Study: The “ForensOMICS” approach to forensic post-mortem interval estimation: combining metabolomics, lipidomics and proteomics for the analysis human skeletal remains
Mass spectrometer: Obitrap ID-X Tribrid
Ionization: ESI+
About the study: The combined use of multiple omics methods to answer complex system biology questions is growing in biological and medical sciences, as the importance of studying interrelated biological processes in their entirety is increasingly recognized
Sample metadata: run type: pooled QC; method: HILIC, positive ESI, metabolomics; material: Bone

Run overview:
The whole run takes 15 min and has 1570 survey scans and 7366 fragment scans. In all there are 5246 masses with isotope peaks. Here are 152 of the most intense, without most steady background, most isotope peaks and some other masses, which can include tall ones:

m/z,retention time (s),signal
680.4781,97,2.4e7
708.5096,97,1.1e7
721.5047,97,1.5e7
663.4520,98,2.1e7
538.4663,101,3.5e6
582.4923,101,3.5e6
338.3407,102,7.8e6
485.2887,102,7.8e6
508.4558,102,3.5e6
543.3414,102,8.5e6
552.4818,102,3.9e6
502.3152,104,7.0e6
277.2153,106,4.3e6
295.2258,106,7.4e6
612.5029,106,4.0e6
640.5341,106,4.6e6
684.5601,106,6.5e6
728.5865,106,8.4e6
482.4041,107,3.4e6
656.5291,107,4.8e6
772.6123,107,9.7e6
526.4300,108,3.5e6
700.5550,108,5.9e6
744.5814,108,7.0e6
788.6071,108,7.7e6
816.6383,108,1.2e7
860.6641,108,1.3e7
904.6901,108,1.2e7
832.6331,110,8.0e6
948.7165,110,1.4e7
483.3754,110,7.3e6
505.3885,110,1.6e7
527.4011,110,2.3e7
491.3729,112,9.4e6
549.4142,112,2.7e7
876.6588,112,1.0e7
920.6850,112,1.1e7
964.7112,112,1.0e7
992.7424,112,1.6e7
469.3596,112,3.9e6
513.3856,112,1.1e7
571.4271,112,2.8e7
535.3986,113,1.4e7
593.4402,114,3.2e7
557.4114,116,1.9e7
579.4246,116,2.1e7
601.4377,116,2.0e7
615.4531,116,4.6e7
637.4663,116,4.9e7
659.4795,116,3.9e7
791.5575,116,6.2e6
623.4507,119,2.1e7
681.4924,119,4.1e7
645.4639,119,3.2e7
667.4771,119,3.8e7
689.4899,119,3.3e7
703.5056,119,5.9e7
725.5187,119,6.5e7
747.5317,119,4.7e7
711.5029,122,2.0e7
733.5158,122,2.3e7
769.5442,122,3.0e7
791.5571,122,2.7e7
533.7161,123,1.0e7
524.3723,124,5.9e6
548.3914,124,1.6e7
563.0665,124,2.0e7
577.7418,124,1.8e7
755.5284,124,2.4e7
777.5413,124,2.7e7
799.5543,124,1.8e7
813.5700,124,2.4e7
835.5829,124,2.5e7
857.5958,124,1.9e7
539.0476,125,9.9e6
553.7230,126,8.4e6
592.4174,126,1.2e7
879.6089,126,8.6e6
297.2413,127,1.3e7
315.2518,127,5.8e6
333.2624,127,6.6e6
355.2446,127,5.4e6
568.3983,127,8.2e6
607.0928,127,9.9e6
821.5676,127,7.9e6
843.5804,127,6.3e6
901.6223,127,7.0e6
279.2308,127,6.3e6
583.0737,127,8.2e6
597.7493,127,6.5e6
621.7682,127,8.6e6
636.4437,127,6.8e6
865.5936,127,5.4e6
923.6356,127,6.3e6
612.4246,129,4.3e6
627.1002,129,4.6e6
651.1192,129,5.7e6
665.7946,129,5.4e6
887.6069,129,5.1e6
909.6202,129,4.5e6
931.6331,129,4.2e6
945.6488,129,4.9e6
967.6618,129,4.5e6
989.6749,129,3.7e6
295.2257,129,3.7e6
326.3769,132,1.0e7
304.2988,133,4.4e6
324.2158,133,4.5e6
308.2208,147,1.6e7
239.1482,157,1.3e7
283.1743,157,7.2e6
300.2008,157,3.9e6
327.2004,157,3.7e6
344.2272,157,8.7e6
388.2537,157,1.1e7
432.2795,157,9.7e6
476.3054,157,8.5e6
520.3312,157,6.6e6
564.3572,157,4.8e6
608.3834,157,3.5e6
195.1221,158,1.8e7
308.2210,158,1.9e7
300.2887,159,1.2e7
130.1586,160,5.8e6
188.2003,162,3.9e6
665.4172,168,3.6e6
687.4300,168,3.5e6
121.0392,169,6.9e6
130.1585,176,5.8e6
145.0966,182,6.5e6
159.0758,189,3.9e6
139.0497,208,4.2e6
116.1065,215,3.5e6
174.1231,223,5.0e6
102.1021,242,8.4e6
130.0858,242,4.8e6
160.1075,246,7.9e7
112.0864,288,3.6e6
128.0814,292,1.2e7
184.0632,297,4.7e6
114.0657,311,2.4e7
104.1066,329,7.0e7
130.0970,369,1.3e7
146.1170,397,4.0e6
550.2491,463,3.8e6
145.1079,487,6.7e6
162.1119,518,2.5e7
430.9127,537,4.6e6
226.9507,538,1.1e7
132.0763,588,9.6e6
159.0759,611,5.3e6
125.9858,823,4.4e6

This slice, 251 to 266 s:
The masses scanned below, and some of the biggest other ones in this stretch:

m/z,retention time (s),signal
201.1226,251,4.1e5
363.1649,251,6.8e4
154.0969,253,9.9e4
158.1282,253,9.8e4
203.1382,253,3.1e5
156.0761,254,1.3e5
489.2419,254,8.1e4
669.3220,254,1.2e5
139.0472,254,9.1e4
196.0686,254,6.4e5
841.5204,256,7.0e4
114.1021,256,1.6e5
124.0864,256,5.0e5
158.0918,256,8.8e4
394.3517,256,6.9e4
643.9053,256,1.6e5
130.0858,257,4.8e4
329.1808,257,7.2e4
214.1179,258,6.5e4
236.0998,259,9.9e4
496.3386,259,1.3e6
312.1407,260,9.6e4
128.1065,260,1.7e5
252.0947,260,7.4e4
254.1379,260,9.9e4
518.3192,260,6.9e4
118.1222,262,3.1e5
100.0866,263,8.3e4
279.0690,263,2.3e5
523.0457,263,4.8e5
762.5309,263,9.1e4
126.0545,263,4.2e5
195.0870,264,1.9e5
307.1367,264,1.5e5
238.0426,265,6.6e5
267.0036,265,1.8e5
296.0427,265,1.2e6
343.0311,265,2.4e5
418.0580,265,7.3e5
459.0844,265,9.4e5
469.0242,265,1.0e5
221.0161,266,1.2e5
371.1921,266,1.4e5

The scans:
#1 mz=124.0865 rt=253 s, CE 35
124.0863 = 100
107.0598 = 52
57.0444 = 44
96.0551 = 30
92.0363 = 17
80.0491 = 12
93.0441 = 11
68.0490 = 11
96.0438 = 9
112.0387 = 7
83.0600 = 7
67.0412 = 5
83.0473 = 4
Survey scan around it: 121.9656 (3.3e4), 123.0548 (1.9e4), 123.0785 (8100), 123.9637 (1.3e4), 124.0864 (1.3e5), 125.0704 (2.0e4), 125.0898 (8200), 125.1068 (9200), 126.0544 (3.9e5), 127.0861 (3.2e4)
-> Ion formula C6H10N3+; adduct and structure open. Estimated probability 1.00.
Peak assignments: 57.0444 C2H5N2+ (loss of C4H5N); 68.0490 C4H6N+ (loss of C2H4N2); 80.0491 C5H6N+ (loss of CH4N2); 83.0600 C4H7N2+ (loss of C2H3N); 92.0363 C5H4N2+•; 93.0441 C5H5N2+ (loss of CH5N); 96.0551 C4H6N3+ (loss of C2H4); 107.0598 C6H7N2+ (loss of NH3); 124.0863 precursor

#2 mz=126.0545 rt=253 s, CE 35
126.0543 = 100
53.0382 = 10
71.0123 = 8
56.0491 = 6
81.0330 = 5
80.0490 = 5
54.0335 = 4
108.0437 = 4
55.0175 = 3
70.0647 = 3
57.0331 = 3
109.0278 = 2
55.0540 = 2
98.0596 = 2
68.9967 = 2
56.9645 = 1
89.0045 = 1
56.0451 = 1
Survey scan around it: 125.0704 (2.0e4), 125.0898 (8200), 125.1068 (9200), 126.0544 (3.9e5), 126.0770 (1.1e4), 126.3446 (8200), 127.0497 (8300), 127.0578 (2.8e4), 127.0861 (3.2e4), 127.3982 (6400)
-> Likely formula C6H7NO2 ([M+H]+, ion C6H8NO2+). Estimated probability 0.98.
Ranked candidates for C6H7NO2 [M+H]+: 2-methyl-4H-1,4-oxazepin-5-one, CC1=CNC(=O)C=CO1: 0.06; Cc1occc(=O)c1N (in silico): 0.04; Cc1c(N)occc1=O (in silico): 0.03; none of these: 0.87
Peak assignments: 53.0382 C4H5+ (loss of C2H3NO2); 54.0335 C3H4N+ (loss of C3H4O2); 55.0175 C3H3O+ (loss of C3H5NO); 55.0540 C4H7+ (loss of C2HNO2); 56.0491 C3H6N+ (loss of C3H2O2); 57.0331 C3H5O+ (loss of C3H3NO); 68.9967 C3HO2+ (loss of C3H7N); 70.0647 C4H8N+ (loss of C2O2); 71.0123 C3H3O2+ (loss of C3H5N); 80.0490 C5H6N+ (loss of CH2O2); 81.0330 C5H5O+ (loss of CH3NO); 98.0596 C5H8NO+ (loss of CO); 108.0437 C6H6NO+ (loss of H2O); 109.0278 C6H5O2+ (loss of NH3); 126.0543 precursor

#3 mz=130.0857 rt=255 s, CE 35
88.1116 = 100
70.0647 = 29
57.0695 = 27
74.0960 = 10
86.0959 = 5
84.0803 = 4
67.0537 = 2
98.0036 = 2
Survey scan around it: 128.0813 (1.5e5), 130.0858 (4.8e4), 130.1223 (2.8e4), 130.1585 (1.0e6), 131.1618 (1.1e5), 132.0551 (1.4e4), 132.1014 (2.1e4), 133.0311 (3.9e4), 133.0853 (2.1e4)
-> Likely formula C6H11NO2 ([M+H]+, ion C6H12NO2+). The spectrum may be mixed.

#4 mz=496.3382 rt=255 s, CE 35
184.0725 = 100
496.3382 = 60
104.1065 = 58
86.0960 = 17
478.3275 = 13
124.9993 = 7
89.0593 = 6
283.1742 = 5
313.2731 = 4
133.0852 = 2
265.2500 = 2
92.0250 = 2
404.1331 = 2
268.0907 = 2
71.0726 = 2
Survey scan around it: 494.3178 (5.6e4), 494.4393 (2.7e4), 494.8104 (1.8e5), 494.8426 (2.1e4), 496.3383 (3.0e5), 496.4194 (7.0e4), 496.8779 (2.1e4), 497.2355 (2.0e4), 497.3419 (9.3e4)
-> LPC 16:0, C24H50NO7P, [M+H]+; lysophosphatidylcholine by its class-specific fragments. Branching and the place of the chain on the backbone are not determined.
Peak assignments: 86.0960 C5H12N+; 104.1065 C5H14NO+; 124.9993 C2H6O4P+; 184.0725 C5H15NO4P+; 478.3275 C24H49NO6P+ (loss of H2O); 496.3382 precursor

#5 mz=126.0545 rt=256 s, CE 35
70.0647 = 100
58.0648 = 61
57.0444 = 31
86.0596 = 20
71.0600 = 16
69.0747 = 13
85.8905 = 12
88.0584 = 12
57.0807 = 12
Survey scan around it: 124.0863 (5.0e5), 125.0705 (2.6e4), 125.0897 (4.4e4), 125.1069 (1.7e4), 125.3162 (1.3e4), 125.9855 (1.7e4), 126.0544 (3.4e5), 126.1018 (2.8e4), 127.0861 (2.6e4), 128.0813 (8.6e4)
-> Ion formula C6H8NO2+; adduct and structure open. A better scan would help confirm this. Estimated probability 0.98.
Peak assignments: 70.0647 C4H8N+ (loss of C2O2)

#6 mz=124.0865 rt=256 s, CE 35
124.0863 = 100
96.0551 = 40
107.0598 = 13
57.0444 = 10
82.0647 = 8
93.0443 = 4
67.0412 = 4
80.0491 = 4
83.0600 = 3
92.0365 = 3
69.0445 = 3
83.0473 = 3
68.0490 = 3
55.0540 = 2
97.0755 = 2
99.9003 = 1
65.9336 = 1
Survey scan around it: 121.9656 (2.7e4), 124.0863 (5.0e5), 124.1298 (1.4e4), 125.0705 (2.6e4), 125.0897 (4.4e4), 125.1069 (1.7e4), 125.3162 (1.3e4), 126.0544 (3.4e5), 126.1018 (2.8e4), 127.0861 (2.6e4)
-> Ion formula C6H10N3+; adduct and structure open. Estimated probability 1.00.
Peak assignments: 55.0540 C4H7+ (loss of C2H3N3); 57.0444 C2H5N2+ (loss of C4H5N); 68.0490 C4H6N+ (loss of C2H4N2); 69.0445 C3H5N2+ (loss of C3H5N); 80.0491 C5H6N+ (loss of CH4N2); 82.0647 C5H8N+ (loss of CH2N2); 83.0600 C4H7N2+ (loss of C2H3N); 93.0443 C5H5N2+ (loss of CH5N); 96.0551 C4H6N3+ (loss of C2H4); 97.0755 C5H9N2+ (loss of HCN); 107.0598 C6H7N2+ (loss of NH3); 124.0863 precursor

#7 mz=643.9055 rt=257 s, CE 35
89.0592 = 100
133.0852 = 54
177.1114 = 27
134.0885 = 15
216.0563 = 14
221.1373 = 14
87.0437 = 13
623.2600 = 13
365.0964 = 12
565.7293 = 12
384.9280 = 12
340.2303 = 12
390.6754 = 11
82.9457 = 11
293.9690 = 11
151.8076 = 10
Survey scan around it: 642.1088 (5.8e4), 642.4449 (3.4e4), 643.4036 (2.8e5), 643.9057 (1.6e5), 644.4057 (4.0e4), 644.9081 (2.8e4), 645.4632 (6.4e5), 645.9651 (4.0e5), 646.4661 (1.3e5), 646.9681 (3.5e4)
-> No confident match or formula. The spectrum may be mixed.

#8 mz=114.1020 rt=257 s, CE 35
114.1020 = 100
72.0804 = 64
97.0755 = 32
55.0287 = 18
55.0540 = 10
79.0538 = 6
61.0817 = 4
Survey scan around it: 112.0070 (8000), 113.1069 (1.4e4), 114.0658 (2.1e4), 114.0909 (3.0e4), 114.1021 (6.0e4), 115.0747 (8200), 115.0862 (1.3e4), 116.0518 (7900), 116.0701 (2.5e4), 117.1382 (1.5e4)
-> Likely formula C5H11N3 ([M+H]+, ion C5H12N3+). Estimated probability 0.96.
Ranked candidates for C5H11N3 [M+H]+: 2-but-3-enylguanidine, C=CCCN=C(N)N: 0.05; pyrrolidine-1-carboximidamide, N=C(N)N1CCCC1: 0.05; 4,5,6,7-tetrahydro-1H-1,3-diazepin-2-amine, NC1=NCCCCN1: 0.03; none of these: 0.87
Peak assignments: 55.0287 C2H3N2+ (loss of C3H9N); 55.0540 C4H7+ (loss of CH5N3); 72.0804 C4H10N+ (loss of CH2N2); 97.0755 C5H9N2+ (loss of NH3); 114.1020 precursor

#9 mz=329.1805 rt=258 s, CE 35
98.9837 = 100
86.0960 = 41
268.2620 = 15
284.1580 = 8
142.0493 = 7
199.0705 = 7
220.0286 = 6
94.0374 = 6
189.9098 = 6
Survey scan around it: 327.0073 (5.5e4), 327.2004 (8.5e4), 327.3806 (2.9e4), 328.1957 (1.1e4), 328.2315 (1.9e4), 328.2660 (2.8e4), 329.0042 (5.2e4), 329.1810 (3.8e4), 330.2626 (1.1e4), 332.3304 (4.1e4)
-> Best ion formula, uncertain: C14H25N4O5+. This ion alone may not settle the call. Some main peaks are unassigned, so the spectrum may be mixed. The spectrum may be mixed.

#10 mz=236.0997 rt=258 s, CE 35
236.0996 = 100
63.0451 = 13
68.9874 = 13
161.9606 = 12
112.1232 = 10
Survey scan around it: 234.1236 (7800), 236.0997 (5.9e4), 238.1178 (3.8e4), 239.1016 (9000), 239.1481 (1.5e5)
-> Ion formula C9H15N3NaO3+; adduct and structure open. This ion alone may not settle the call.

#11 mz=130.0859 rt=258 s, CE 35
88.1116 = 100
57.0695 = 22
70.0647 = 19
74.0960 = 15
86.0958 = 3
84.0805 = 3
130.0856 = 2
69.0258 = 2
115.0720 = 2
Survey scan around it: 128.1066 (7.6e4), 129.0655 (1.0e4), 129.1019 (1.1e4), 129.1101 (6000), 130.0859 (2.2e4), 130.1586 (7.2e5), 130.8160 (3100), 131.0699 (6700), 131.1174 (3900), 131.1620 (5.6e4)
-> Ion formula C6H12NO2+; adduct and structure open. The spectrum may be mixed.

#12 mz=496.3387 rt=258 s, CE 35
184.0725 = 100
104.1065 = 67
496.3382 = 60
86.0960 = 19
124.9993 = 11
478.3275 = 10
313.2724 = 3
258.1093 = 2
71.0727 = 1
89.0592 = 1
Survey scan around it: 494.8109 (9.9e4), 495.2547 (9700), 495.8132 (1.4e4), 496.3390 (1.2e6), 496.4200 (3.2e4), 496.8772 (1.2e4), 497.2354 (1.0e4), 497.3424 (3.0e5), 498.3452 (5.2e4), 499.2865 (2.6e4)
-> LPC 16:0, C24H50NO7P, [M+H]+; lysophosphatidylcholine by its class-specific fragments.
Peak assignments: 86.0960 C5H12N+; 104.1065 C5H14NO+; 124.9993 C2H6O4P+; 184.0725 C5H15NO4P+; 478.3275 C24H49NO6P+ (loss of H2O); 496.3382 precursor

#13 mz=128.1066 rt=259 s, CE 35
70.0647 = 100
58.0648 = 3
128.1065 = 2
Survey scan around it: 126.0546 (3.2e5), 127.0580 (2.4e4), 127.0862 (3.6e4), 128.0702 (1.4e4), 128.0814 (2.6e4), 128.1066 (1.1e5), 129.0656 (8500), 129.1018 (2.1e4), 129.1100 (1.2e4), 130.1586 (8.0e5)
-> Likely formula C7H13NO ([M+H]+, ion C7H14NO+). Estimated probability 0.97.
Ranked candidates for C7H13NO [M+H]+: 1-[(2R)-Pyrrolidin-2-yl]propan-2-one, CC(=O)CC1CCCN1: 0.20; none of these: 0.80
Peak assignments: 70.0647 C4H8N+ (loss of C3H6O); 128.1065 precursor

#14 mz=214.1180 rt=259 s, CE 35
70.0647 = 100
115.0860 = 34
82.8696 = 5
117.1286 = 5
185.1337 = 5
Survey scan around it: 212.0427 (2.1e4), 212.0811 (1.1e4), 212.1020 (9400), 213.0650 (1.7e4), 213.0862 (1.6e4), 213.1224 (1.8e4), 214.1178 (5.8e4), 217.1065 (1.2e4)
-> Ion formula C9H16N3O3+; adduct and structure open. Estimated probability 0.92.
Ranked candidates for C9H15N3O3 [M+H]+: 1-(2-acetamidoacetyl)pyrrolidine-2-carboxamide, CC(=O)NCC(=O)N1CCCC1C(N)=O: 0.10; 1-(2-formamidopropanoyl)pyrrolidine-2-carboxamide, CC(NC=O)C(=O)N1CCCC1C(N)=O (in silico): 0.07; none of these: 0.83
Peak assignments: 70.0647 C4H8N+; 115.0860 C5H11N2O+ (loss of C4H5NO2)

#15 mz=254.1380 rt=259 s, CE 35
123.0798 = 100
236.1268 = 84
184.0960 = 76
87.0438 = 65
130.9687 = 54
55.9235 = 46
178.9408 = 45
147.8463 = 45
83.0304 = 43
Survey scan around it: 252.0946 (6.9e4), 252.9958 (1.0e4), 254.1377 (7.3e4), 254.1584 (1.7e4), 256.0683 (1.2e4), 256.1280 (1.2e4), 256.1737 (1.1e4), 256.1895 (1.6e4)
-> Best ion formula, uncertain: C13H20NO4+. Estimated probability 0.67.
Ranked candidates for C13H19NO4 [M+H]+: CC12C(=O)N(CCCO)C(=O)C1(C)C1CCC2O1: 0.12; none of these: 0.88
Peak assignments: 87.0438 C4H7O2+; 123.0798 C8H11O+; 184.0960 C9H14NO3+ (loss of C4H6O); 236.1268 C13H18NO3+ (loss of H2O)

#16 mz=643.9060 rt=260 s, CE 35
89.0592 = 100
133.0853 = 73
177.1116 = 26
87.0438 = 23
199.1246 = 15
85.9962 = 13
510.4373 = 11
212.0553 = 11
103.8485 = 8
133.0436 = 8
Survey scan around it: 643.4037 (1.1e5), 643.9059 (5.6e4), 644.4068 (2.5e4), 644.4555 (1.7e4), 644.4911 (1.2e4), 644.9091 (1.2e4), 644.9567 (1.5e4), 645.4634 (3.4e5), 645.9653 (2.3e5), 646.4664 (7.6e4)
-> Unknown. The spectrum may be mixed.

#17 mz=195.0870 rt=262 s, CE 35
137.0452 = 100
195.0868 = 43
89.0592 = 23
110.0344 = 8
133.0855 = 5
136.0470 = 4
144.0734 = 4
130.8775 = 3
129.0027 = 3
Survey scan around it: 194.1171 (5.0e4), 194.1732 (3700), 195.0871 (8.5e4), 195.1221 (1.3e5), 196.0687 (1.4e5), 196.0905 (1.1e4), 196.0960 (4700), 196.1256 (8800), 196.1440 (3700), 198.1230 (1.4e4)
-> Likely formula C8H10N4O2 ([M+H]+, ion C8H11N4O2+). Estimated probability 0.99.
Ranked candidates for C8H10N4O2 [M+H]+: 9-(3-hydroxypropyl)-1H-purin-6-one, O=c1[nH]cnc2c1ncn2CCCO: 0.18; 9-(2-hydroxypropyl)-1H-purin-6-one, CC(O)Cn1cnc2c(=O)[nH]cnc21: 0.05; OCCCOc1ncnc2nc[nH]c12 (in silico): 0.04; none of these: 0.73
Peak assignments: 110.0344 C4H4N3O+ (loss of C4H7NO); 137.0452 C5H5N4O+ (loss of C3H6O); 195.0868 precursor

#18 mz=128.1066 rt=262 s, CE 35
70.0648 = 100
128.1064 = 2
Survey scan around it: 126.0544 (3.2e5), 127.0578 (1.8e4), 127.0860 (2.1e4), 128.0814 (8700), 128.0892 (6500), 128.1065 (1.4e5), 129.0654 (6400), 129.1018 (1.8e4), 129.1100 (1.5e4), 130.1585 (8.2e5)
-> Likely formula C7H13NO ([M+H]+, ion C7H14NO+). A better scan would help confirm this. Estimated probability 0.90.
Ranked candidates for C7H13NO [M+H]+: 1-[(2R)-Pyrrolidin-2-yl]propan-2-one, CC(=O)CC1CCCN1: 0.18; none of these: 0.82
Peak assignments: 70.0648 C4H8N+ (loss of C3H6O); 128.1064 precursor

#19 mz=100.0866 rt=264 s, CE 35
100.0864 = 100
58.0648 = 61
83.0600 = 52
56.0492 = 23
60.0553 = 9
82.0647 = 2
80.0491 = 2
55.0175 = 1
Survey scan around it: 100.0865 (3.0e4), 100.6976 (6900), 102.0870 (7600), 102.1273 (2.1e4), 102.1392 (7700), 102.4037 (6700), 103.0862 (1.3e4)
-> Ion formula C4H10N3+; adduct and structure open. Estimated probability 1.00.
Peak assignments: 56.0492 C3H6N+ (loss of CH4N2); 58.0648 C3H8N+ (loss of CH2N2); 83.0600 C4H7N2+ (loss of NH3); 100.0864 precursor

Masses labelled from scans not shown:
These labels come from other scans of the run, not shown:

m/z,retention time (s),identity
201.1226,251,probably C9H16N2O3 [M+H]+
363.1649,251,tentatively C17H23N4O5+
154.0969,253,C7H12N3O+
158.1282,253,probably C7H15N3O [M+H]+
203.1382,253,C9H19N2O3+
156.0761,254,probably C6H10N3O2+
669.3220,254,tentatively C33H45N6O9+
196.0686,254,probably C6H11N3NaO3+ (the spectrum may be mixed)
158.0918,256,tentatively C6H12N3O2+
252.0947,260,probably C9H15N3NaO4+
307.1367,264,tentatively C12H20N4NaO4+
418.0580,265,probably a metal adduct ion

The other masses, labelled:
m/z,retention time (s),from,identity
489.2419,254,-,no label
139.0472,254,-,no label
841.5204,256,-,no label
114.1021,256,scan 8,probably C5H11N3 [M+H]+
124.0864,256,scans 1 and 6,C6H10N3+
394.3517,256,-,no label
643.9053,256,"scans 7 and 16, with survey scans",probably an isotope peak of 643.4038
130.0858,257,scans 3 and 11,probably C6H11NO2 [M+H]+ (the spectrum may be mixed)
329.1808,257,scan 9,tentatively C14H25N4O5+ (the spectrum may be mixed)
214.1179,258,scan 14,C9H16N3O3+
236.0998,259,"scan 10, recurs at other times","probably C9H15N3NaO3+ (perhaps background, or a peak's tail)"
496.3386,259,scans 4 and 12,"LPC 16:0, C24H50NO7P [M+H]+"
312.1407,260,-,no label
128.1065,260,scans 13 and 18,probably C7H13NO [M+H]+
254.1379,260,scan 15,tentatively C13H20NO4+
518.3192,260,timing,probably [M+Na]+ of the molecule that gives 496.3386 (LPC 16:0)
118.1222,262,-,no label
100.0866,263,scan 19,C4H10N3+
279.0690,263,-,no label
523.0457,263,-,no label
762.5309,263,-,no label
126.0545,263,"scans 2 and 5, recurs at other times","probably C6H7NO2 [M+H]+ (perhaps background, or a peak's tail)"
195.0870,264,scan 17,probably C8H10N4O2 [M+H]+
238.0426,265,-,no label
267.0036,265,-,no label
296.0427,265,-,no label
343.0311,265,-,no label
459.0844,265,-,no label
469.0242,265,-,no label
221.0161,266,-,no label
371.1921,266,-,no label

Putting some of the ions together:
- At 259 s, 2 masses probably come from one molecule, LPC 16:0 (C24H50NO7P): 496.3386 [M+H]+ and 518.3192 [M+Na]+.